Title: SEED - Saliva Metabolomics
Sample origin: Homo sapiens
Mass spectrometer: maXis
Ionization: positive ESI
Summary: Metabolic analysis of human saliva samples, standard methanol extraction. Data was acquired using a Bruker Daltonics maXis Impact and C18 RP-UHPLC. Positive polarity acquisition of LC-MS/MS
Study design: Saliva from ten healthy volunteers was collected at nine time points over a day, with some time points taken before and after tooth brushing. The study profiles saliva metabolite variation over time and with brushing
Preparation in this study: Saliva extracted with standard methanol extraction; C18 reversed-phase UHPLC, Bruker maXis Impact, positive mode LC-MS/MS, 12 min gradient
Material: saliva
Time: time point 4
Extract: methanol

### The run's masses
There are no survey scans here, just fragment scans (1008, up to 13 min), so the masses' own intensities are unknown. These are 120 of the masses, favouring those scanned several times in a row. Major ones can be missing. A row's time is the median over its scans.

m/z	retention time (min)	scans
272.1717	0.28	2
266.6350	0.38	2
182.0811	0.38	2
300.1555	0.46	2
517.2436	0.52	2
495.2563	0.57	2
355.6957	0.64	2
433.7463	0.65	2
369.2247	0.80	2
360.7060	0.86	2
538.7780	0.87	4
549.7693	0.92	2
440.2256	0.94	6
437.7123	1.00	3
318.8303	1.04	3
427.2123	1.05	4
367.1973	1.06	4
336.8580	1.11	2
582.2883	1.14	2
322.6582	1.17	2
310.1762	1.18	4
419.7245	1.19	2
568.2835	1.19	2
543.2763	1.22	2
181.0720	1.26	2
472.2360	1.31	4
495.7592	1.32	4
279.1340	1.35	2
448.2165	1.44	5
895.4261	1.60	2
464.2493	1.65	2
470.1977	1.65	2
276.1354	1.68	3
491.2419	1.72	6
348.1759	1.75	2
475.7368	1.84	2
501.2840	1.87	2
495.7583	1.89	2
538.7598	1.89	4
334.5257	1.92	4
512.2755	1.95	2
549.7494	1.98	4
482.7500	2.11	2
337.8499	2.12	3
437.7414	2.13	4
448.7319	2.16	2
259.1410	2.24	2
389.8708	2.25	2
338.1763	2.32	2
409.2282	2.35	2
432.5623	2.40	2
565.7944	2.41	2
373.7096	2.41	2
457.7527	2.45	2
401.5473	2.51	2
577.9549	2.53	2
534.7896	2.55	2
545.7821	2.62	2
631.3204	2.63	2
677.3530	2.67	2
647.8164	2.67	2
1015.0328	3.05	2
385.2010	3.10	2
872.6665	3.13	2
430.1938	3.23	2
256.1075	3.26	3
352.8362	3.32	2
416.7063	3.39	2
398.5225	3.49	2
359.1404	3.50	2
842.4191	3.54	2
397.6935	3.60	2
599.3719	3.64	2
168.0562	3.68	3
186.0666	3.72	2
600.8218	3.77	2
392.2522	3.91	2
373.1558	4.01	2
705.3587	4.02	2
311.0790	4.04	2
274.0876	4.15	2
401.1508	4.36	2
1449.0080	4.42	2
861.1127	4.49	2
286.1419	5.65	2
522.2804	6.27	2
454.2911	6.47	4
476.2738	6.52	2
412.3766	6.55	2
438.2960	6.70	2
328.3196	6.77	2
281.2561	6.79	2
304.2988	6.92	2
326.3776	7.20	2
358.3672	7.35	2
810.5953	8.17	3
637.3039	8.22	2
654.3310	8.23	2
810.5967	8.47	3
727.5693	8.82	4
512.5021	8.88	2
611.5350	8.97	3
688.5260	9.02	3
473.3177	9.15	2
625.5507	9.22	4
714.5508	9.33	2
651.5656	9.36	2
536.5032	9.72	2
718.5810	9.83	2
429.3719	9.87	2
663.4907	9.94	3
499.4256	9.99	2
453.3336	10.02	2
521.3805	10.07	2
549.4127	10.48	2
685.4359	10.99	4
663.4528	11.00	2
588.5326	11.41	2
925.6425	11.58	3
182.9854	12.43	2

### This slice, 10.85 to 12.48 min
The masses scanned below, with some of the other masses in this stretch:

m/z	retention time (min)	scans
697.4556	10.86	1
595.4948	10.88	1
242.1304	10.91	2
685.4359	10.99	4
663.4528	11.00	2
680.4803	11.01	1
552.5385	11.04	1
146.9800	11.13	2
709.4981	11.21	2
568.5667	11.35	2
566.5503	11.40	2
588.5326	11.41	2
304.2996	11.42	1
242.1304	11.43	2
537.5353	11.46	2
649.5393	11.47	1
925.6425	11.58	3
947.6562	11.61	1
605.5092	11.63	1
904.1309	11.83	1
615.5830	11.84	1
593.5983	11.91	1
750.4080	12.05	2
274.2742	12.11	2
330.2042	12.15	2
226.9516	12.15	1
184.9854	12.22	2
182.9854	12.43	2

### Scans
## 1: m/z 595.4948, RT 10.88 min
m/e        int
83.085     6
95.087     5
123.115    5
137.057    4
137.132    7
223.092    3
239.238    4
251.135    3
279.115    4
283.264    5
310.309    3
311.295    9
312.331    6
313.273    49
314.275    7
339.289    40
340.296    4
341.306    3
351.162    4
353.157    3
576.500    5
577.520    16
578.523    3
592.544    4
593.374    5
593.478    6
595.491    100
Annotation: By mass alone: 137.132 C10H17+, 83.085 C6H11+.

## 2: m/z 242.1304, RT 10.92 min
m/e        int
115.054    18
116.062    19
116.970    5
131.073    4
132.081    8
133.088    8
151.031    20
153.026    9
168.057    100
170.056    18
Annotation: Likely threo-Dihydrobupropion, CC(NC(C)(C)C)C(O)c1cccc(Cl)c1 or a close isomer (C13H20ClNO, [M+H]+). Class: Benzene and substituted derivatives.
Possible structures for C13H20ClNO [M+H]+ (probability): 45% threo-Dihydrobupropion, CC(NC(C)(C)C)C(O)c1cccc(Cl)c1; 55% none of these
Annotated peaks: 115.054 = C9H7+; 132.081 = C9H10N+; 168.057 = C9H11ClN+ (C4H10O lost)

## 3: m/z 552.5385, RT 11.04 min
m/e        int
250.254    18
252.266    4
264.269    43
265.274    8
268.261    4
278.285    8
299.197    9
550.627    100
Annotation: Tentative composition C35H70NO3+. Some main peaks are unassigned, so the spectrum may be mixed.

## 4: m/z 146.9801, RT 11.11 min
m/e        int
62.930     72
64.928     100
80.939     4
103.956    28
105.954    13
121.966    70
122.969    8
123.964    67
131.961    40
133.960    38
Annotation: Likely inorganic or metal-containing ion.

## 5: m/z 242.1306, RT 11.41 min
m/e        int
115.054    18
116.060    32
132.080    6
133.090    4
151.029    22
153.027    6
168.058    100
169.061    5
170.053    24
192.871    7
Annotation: Likely threo-Dihydrobupropion, CC(NC(C)(C)C)C(O)c1cccc(Cl)c1 or a close isomer (C13H20ClNO, [M+H]+).
Possible structures for C13H20ClNO [M+H]+ (probability): 45% threo-Dihydrobupropion, CC(NC(C)(C)C)C(O)c1cccc(Cl)c1; 55% none of these
Annotated peaks: 115.054 = C9H7+; 132.080 = C9H10N+; 168.058 = C9H11ClN+ (C4H10O lost)

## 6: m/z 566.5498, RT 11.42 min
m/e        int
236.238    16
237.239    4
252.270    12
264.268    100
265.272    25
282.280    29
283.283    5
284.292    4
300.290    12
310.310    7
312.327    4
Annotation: Level 3: Cer 18:1;O2/18:0 | C36H71NO3 | [M+H]+.
Annotated peaks: 236.238 = C16H30N+; 252.270 = C17H34N+; 264.268 = C18H34N+; 282.280 = C18H36NO+; 284.292 = C18H38NO+; 300.290 = C18H38NO2+; 310.310 = C20H40NO+; 312.327 = C20H42NO+

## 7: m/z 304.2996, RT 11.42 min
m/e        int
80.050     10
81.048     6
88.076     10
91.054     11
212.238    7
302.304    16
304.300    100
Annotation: Tentative composition C21H38N+.

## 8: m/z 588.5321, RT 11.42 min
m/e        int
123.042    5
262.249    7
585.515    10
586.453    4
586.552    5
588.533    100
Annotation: Comes out with scan 6, and together they fit one molecule, C36H71NO3, as [M+H]+ there and [M+Na]+ here. Without that clue: Tentative composition C38H70NO3+. A better scan would help confirm this.

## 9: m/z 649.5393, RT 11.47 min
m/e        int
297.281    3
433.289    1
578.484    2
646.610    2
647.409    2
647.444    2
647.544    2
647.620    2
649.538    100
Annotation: Tentative composition C40H73O6+. This ion alone may not settle the call.

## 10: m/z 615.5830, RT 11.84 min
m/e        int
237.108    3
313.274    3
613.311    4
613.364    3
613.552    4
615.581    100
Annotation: Ion formula C38H76N2NaO2+; adduct and structure open. This ion alone may not settle the call.

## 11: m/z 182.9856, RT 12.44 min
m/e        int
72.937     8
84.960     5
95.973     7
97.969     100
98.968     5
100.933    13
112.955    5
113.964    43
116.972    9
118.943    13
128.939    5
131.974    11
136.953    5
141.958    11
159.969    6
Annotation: Likely inorganic or metal-containing ion.

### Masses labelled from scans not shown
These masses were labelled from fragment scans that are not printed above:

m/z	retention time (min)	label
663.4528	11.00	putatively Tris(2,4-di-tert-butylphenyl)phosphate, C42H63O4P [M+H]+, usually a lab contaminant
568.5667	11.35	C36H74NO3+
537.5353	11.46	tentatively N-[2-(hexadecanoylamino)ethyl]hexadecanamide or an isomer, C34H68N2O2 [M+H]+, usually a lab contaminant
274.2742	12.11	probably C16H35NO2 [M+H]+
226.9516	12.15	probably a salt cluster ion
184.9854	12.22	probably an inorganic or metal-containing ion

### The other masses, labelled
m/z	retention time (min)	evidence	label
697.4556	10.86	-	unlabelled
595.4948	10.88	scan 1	unlabelled
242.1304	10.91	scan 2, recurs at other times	likely threo-Dihydrobupropion or an isomer, C13H20ClNO [M+H]+ (perhaps background, or a peak's tail)
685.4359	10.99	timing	probably [M+Na]+ of the molecule that gives 663.4528 (putatively Tris(2,4-di-tert-butylphenyl)phosphate), usually a lab contaminant
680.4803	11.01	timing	probably [M+NH4]+ of the molecule that gives 663.4528 (putatively Tris(2,4-di-tert-butylphenyl)phosphate), usually a lab contaminant
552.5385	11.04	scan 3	tentatively C35H70NO3+ (the spectrum may be mixed)
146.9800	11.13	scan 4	probably an inorganic or metal-containing ion
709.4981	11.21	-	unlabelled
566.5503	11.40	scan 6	Cer 18:1;O2/18:0, C36H71NO3 [M+H]+
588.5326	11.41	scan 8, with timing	tentatively C38H70NO3+, though it may just be [M+Na]+ of the molecule that gives 566.5503 (Cer 18:1;O2/18:0)
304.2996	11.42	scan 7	tentatively C21H38N+
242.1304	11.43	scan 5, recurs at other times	likely threo-Dihydrobupropion or an isomer, C13H20ClNO [M+H]+ (perhaps background, or a peak's tail)
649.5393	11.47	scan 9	tentatively C40H73O6+
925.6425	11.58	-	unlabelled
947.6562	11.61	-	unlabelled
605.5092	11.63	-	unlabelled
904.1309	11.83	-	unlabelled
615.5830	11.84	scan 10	probably C38H76N2NaO2+
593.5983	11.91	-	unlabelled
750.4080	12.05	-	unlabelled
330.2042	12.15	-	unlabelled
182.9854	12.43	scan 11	probably an inorganic or metal-containing ion

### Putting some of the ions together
- At 11.00 min, 3 masses probably come from one molecule, putatively Tris(2,4-di-tert-butylphenyl)phosphate (C42H63O4P), usually a lab contaminant: 663.4528 [M+H]+, 685.4359 [M+Na]+ and 680.4803 [M+NH4]+.